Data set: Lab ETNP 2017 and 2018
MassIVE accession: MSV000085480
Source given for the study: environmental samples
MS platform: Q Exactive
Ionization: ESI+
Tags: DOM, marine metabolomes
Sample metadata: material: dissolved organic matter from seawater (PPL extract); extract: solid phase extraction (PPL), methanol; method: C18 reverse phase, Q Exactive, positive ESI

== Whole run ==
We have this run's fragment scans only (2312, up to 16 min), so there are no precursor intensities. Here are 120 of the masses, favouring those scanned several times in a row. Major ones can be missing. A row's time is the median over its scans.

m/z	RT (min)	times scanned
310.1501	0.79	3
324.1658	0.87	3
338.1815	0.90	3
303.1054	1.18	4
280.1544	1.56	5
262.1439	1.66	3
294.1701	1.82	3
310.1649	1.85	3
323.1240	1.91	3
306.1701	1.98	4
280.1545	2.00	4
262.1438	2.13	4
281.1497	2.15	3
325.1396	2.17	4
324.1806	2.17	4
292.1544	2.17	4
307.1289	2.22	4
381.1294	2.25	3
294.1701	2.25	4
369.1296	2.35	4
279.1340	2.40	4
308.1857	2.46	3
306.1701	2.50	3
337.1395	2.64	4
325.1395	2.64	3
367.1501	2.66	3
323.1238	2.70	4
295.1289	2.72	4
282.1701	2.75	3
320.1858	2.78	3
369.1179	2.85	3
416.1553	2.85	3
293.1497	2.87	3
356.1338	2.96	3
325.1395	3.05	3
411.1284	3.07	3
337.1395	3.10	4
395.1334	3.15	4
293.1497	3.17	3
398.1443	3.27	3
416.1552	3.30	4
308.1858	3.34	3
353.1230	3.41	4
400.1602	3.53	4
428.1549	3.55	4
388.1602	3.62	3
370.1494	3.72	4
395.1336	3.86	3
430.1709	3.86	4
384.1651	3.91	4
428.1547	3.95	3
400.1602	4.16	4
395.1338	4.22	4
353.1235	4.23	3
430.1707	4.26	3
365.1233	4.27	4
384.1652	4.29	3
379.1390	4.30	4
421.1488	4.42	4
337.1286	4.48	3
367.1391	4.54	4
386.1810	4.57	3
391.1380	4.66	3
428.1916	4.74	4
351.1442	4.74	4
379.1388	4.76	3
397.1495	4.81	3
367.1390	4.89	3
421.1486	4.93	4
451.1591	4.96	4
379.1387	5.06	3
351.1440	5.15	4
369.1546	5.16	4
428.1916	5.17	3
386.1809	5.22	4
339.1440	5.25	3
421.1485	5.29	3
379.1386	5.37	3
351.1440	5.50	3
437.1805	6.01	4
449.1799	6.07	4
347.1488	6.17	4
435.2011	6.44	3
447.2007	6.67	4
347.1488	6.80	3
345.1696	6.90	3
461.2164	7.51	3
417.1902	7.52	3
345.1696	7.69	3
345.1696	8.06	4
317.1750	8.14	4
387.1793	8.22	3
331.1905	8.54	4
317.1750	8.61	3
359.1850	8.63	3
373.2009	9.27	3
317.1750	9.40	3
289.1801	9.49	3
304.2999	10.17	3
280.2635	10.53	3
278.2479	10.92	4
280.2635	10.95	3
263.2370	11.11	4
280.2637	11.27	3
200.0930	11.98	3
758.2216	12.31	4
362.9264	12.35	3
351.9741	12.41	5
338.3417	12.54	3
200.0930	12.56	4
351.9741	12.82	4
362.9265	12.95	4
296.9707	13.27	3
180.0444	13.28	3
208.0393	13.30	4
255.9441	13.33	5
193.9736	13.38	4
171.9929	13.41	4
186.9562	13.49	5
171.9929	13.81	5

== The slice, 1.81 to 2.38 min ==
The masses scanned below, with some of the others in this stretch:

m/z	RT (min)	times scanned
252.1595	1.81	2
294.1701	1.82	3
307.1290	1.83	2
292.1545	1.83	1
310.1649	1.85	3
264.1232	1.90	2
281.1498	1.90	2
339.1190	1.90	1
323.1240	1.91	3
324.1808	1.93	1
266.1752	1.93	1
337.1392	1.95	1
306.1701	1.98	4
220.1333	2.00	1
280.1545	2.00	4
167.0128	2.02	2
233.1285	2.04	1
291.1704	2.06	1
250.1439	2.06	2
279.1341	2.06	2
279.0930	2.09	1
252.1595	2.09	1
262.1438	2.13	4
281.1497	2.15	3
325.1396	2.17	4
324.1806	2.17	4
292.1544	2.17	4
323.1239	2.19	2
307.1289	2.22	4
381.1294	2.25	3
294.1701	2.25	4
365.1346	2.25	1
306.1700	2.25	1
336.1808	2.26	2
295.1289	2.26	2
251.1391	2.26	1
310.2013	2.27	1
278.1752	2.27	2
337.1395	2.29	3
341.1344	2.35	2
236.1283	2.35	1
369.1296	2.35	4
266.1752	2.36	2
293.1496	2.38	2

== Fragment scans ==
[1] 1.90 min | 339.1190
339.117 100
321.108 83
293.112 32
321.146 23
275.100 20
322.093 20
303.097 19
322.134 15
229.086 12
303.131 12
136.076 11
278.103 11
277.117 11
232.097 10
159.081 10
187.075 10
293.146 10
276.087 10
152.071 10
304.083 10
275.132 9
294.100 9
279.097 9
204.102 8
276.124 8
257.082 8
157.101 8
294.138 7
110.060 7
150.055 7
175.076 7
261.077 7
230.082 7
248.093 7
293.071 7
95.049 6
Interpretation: Ion C15H19N2O7+, likely [M+H]+ of C15H18N2O7; structure open. (p = 0.85).
Annotated peaks:
- 95.049: C6H7O+
- 110.060: C6H8NO+
- 136.076: C8H10NO+
- 150.055: C8H8NO2+
- 152.071: C8H10NO2+
- 157.101: C12H13+
- 159.081: C11H11O+
- 175.076: C11H11O2+
- 187.075: C12H11O2+
- 204.102: C12H14NO2+
- 229.086: C14H13O3+
- 230.082: C13H12NO3+
- 232.097: C13H14NO3+
- 248.093: C13H14NO4+ (loss of C2H5NO3)
- 261.077: C14H13O5+ (loss of CH6N2O2)
- 275.100: C11H17NO7+•
- 276.087: C14H14NO5+ (loss of CH5NO2)
- 278.103: C14H16NO5+ (loss of CH3NO2)
- 279.097: C13H15N2O5+ (loss of C2H4O2)
- 303.097: C15H15N2O5+ (loss of 2 H2O)
- 321.108: C15H17N2O6+ (loss of H2O)
- 322.093: C15H16NO7+ (loss of NH3)
- 339.117: C15H19N2O7+ (precursor)

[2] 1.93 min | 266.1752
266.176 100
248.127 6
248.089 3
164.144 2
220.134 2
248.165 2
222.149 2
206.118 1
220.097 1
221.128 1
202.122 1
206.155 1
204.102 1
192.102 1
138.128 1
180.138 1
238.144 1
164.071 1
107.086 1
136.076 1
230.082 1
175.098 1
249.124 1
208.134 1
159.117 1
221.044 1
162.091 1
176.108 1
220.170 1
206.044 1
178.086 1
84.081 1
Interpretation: Best ion formula, uncertain: C15H24NO3+. (p = 0.85).
Annotated peaks:
- 84.081: C5H10N+
- 107.086: C8H11+
- 136.076: C8H10NO+
- 138.128: C9H16N+
- 159.117: C12H15+
- 162.091: C10H12NO+
- 164.071: C9H10NO2+
- 164.144: C11H18N+
- 176.108: C11H14NO+ (loss of C4H10O2)
- 178.086: C10H12NO2+ (loss of C5H12O)
- 180.138: C11H18NO+ (loss of C4H6O2)
- 192.102: C11H14NO2+ (loss of C4H10O)
- 202.122: C13H16NO+
- 204.102: C12H14NO2+
- 206.118: C12H16NO2+ (loss of C3H8O)
- 208.134: C12H18NO2+ (loss of C3H6O)
- 220.134: C13H18NO2+ (loss of C2H6O)
- 220.170: C14H22NO+ (loss of CH2O2)
- 222.149: C13H20NO2+ (loss of C2H4O)
- 238.144: C13H20NO3+ (loss of C2H4)
- 248.165: C15H22NO2+ (loss of H2O)
- 266.176: C15H24NO3+ (precursor)

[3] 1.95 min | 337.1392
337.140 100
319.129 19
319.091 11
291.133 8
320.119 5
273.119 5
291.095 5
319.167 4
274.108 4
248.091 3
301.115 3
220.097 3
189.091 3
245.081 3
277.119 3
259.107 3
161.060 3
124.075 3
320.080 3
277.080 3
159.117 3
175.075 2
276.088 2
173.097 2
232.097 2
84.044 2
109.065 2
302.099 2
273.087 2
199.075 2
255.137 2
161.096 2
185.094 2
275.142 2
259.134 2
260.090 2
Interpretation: Ion C16H21N2O6+, likely [M+H]+ of C16H20N2O6; structure open.

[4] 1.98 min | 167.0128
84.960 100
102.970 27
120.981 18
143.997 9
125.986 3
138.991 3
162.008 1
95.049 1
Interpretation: Reads as inorganic or metal-containing ion. (p = 0.80)

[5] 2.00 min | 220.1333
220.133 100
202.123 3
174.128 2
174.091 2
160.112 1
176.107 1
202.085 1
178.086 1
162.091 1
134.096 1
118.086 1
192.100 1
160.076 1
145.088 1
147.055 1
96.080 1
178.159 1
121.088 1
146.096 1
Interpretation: Ion C13H18NO2+, likely [M+H]+ of C13H17NO2; structure open. (p = 0.74).
Annotated peaks:
- 96.080: C6H10N+
- 118.086: C5H12NO2+
- 121.088: C8H11N+•
- 134.096: C9H12N+ (loss of C4H6O2)
- 145.088: C10H11N+•
- 146.096: C10H12N+ (loss of C3H6O2)
- 160.076: C10H10NO+ (loss of C3H8O)
- 160.112: C11H14N+ (loss of C2H4O2)
- 162.091: C10H12NO+ (loss of C3H6O)
- 174.091: C11H12NO+ (loss of C2H6O)
- 174.128: C12H16N+ (loss of CH2O2)
- 176.107: C11H14NO+ (loss of C2H4O)
- 178.086: C10H12NO2+ (loss of C3H6)
- 202.123: C13H16NO+ (loss of H2O)
- 220.133: C13H18NO2+ (precursor)

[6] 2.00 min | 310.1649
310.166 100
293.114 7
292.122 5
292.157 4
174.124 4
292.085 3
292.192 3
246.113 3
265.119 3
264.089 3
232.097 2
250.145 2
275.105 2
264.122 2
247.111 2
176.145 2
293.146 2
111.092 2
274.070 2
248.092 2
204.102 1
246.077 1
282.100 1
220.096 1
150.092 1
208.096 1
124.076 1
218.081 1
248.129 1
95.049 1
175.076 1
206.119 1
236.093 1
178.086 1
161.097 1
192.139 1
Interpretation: Best ion formula, uncertain: C16H24NO5+.

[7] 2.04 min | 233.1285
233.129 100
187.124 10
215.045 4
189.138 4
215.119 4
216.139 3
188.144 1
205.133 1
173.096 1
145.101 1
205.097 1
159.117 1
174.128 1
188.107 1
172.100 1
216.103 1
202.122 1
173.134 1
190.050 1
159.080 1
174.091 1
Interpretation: Ion C13H17N2O2+, likely [M+H]+ of C13H16N2O2; structure open. (p = 0.85).
Annotated peaks:
- 145.101: C11H13+ (loss of C2H4N2O2)
- 159.080: C11H11O+ (loss of C2H6N2O)
- 159.117: C12H15+ (loss of CH2N2O2)
- 173.096: C12H13O+ (loss of CH4N2O)
- 174.091: C11H12NO+ (loss of C2H5NO)
- 174.128: C12H16N+ (loss of CHNO2)
- 187.124: C12H15N2+ (loss of CH2O2)
- 188.107: C12H14NO+ (loss of CH3NO)
- 189.138: C12H17N2+ (loss of CO2)
- 205.097: C11H13N2O2+ (loss of C2H4)
- 205.133: C12H17N2O+ (loss of CO)
- 216.103: C13H14NO2+ (loss of NH3)
- 233.129: C13H17N2O2+ (precursor)

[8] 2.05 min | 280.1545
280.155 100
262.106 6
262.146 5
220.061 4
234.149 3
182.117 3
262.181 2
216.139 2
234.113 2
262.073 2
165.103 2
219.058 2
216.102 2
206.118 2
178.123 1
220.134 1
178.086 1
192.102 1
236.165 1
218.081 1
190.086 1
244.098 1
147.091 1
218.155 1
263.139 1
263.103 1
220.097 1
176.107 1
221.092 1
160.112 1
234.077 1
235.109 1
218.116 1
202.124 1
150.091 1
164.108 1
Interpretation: Best ion formula, uncertain: C15H22NO4+.

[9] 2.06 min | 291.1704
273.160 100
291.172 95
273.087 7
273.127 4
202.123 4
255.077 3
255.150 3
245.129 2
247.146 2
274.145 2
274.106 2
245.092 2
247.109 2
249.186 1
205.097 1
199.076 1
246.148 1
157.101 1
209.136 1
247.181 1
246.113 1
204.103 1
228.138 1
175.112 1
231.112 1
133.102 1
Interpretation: Tentatively Procaterol, CCC(NC(C)C)C(O)c1ccc(O)c2nc(O)ccc12 or a related isomer (C16H22N2O3, [M+H]+). (p = 0.62).
Annotated peaks:
- 202.123: C13H16NO+ (loss of C3H7NO2)
- 273.160: C16H21N2O2+ (loss of H2O)
- 291.172: C16H23N2O3+ (precursor)
Ranked candidates for C16H22N2O3 [M+H]+:
- Procaterol, CCC(NC(C)C)C(O)c1ccc(O)c2nc(O)ccc12 38%
- CC1CC23NC4CCN2C(=O)CCC32C(CC(=O)C42)C1O (in silico) 3%
- none of these 59%

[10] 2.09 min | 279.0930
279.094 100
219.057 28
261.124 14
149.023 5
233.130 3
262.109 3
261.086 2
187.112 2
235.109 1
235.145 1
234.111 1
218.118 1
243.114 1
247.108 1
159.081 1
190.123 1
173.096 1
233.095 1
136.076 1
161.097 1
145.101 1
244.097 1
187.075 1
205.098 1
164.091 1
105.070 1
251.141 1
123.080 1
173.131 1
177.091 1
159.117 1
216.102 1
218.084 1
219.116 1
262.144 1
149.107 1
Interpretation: Best ion formula, uncertain: C18H16OP+.

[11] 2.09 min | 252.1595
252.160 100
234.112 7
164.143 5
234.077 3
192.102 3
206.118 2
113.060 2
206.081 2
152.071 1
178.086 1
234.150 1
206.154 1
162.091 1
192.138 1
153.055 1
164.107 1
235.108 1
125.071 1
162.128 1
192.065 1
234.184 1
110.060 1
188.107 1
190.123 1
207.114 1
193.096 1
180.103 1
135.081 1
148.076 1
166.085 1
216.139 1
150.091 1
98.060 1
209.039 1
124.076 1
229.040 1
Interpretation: Best ion formula, uncertain: C14H22NO3+. (p = 0.60).
Annotated peaks:
- 98.060: C5H8NO+
- 110.060: C6H8NO+
- 113.060: C6H9O2+
- 124.076: C7H10NO+
- 135.081: C9H11O+
- 148.076: C9H10NO+
- 150.091: C9H12NO+
- 152.071: C8H10NO2+
- 153.055: C8H9O3+ (loss of C6H13N)
- 162.091: C10H12NO+ (loss of C4H10O2)
- 162.128: C11H16N+ (loss of C3H6O3)
- 164.107: C10H14NO+ (loss of C4H8O2)
- 164.143: C11H18N+ (loss of C3H4O3)
- 178.086: C10H12NO2+ (loss of C4H10O)
- 180.103: C10H14NO2+ (loss of C4H8O)
- 188.107: C12H14NO+
- 190.123: C12H16NO+ (loss of C2H6O2)
- 192.102: C11H14NO2+ (loss of C3H8O)
- 192.138: C12H18NO+ (loss of C2H4O2)
- 206.118: C12H16NO2+ (loss of C2H6O)
- 206.154: C13H20NO+ (loss of CH2O2)
- 216.139: C14H18NO+ (loss of 2 H2O)
- 234.150: C14H20NO2+ (loss of H2O)
- 252.160: C14H22NO3+ (precursor)

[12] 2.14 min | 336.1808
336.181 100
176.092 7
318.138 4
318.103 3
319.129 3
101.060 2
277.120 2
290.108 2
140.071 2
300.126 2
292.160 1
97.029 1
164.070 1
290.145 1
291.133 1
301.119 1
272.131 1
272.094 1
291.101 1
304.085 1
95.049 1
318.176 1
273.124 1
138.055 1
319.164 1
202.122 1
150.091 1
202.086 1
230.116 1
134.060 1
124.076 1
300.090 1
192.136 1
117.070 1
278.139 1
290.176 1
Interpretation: Best ion formula, uncertain: C18H26NO5+. A better scan would help confirm this.

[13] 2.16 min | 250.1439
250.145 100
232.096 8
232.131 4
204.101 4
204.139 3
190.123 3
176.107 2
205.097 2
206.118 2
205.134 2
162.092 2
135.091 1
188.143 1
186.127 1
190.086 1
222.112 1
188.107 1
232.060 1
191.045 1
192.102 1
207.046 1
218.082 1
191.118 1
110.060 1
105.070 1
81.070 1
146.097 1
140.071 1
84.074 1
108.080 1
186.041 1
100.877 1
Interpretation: Ion formula C14H20NO3+; adduct and structure open.

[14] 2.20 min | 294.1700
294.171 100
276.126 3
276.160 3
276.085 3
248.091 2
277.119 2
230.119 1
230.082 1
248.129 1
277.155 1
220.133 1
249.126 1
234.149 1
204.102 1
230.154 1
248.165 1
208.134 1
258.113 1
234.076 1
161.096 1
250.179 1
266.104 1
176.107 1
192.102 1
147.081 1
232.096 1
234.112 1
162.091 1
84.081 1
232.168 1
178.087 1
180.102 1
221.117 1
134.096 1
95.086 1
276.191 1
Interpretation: Best ion formula, uncertain: C16H24NO4+. (p = 0.86).
Annotated peaks:
- 84.081: C5H10N+
- 95.086: C7H11+
- 134.096: C9H12N+
- 147.081: C10H11O+
- 161.096: C11H13O+
- 162.091: C10H12NO+
- 176.107: C11H14NO+
- 178.087: C10H12NO2+
- 180.102: C10H14NO2+
- 192.102: C11H14NO2+
- 204.102: C12H14NO2+ (loss of C4H10O2)
- 208.134: C12H18NO2+ (loss of C4H6O2)
- 220.133: C13H18NO2+ (loss of C3H6O2)
- 221.117: C13H17O3+ (loss of C3H7NO)
- 230.119: C14H16NO2+
- 230.154: C15H20NO+ (loss of CH2O2 + H2O)
- 234.112: C13H16NO3+ (loss of C3H8O)
- 234.149: C14H20NO2+ (loss of C2H4O2)
- 248.129: C14H18NO3+ (loss of C2H6O)
- 248.165: C15H22NO2+ (loss of CH2O2)
- 276.160: C16H22NO3+ (loss of H2O)
- 294.171: C16H24NO4+ (precursor)

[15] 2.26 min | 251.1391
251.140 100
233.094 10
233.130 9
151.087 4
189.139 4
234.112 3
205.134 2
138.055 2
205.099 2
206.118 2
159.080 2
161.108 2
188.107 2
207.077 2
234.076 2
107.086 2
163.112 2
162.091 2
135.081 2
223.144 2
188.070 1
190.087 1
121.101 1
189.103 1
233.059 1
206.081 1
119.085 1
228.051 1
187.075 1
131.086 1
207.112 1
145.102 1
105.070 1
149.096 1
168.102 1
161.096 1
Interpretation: Ion formula C13H19N2O3+; adduct and structure open. (p = 0.99).
Annotated peaks:
- 105.070: C8H9+
- 107.086: C8H11+
- 119.085: C9H11+
- 121.101: C9H13+
- 131.086: C10H11+
- 135.081: C9H11O+
- 138.055: C7H8NO2+
- 145.102: C11H13+
- 149.096: C10H13O+
- 151.087: C8H11N2O+
- 159.080: C11H11O+ (loss of C2H8N2O2)
- 161.096: C11H13O+ (loss of C2H6N2O2)
- 161.108: C10H13N2+ (loss of C3H6O3)
- 162.091: C10H12NO+ (loss of C3H7NO2)
- 163.112: C11H15O+ (loss of C2H4N2O2)
- 168.102: C9H14NO2+ (loss of C4H5NO)
- 187.075: C12H11O2+
- 188.070: C11H10NO2+
- 188.107: C12H14NO+ (loss of CH5NO2)
- 189.103: C11H13N2O+ (loss of C2H6O2)
- 189.139: C12H17N2+ (loss of CH2O3)
- 190.087: C11H12NO2+ (loss of C2H7NO)
- 205.134: C12H17N2O+ (loss of CH2O2)
- 206.081: C11H12NO3+ (loss of C2H7N)
- 206.118: C12H16NO2+ (loss of CH3NO)
- 207.077: C10H11N2O3+ (loss of C3H8)
- 207.112: C11H15N2O2+ (loss of C2H4O)
- 223.144: C12H19N2O2+ (loss of CO)
- 234.112: C13H16NO3+ (loss of NH3)
- 251.140: C13H19N2O3+ (precursor)

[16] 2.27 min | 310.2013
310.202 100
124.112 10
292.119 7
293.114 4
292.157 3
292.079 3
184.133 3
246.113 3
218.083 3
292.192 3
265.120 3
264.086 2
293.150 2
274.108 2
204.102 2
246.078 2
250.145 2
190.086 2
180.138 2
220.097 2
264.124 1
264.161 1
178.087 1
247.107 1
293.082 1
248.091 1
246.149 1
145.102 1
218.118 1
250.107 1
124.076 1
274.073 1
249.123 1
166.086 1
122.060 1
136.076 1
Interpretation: Best ion formula, uncertain: C17H28NO4+.

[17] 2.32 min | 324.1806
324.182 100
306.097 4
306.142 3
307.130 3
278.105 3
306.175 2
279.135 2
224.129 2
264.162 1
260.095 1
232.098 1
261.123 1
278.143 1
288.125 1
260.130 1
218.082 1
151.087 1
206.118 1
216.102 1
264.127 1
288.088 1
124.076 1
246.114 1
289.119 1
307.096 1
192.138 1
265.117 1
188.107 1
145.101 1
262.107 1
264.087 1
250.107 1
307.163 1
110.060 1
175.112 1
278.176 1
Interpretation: Best ion formula, uncertain: C17H26NO5+. A better scan would help confirm this.

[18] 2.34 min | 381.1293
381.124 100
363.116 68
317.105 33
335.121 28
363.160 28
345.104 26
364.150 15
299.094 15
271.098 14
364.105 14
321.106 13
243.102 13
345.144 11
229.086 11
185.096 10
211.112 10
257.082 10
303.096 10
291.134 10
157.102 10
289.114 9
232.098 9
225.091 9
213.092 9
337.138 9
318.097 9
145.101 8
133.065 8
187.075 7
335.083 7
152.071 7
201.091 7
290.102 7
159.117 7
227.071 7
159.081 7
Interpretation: Low-mass fragments fit 159.117 C12H15+, 157.102 C12H13+, 152.071 C8H10NO2+, 145.101 C11H13+.

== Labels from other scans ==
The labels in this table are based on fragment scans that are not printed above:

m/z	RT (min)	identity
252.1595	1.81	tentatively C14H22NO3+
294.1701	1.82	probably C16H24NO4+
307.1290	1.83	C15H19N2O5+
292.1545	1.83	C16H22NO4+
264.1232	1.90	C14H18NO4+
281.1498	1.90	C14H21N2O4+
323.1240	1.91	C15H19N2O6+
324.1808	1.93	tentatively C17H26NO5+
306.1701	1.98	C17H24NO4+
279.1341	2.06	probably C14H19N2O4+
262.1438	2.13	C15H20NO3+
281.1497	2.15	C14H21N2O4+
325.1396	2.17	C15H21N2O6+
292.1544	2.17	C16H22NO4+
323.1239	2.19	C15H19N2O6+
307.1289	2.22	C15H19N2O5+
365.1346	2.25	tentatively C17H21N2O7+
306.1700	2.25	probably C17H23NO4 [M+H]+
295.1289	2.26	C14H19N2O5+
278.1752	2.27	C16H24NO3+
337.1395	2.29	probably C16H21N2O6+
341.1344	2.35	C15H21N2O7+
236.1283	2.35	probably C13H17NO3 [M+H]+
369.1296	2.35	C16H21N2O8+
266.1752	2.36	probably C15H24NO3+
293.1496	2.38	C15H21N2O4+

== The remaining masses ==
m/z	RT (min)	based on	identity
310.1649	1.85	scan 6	tentatively C16H24NO5+
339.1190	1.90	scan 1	probably C15H18N2O7 [M+H]+
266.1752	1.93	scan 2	tentatively C15H24NO3+
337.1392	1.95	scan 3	probably C16H20N2O6 [M+H]+
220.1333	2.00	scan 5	probably C13H17NO2 [M+H]+
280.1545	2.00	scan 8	tentatively C15H22NO4+
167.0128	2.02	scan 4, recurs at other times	probably an inorganic or metal-containing ion (perhaps background, or a peak's tail)
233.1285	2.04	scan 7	probably C13H16N2O2 [M+H]+
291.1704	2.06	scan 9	tentatively Procaterol or an isomer, C16H22N2O3 [M+H]+
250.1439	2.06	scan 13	probably C14H20NO3+
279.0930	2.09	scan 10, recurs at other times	tentatively C18H16OP+ (perhaps background, or a peak's tail)
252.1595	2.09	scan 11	tentatively C14H22NO3+
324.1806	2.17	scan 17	tentatively C17H26NO5+
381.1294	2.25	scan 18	no label
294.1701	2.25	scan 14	tentatively C16H24NO4+
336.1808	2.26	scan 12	tentatively C18H26NO5+
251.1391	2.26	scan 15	C13H19N2O3+
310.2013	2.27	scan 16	tentatively C17H28NO4+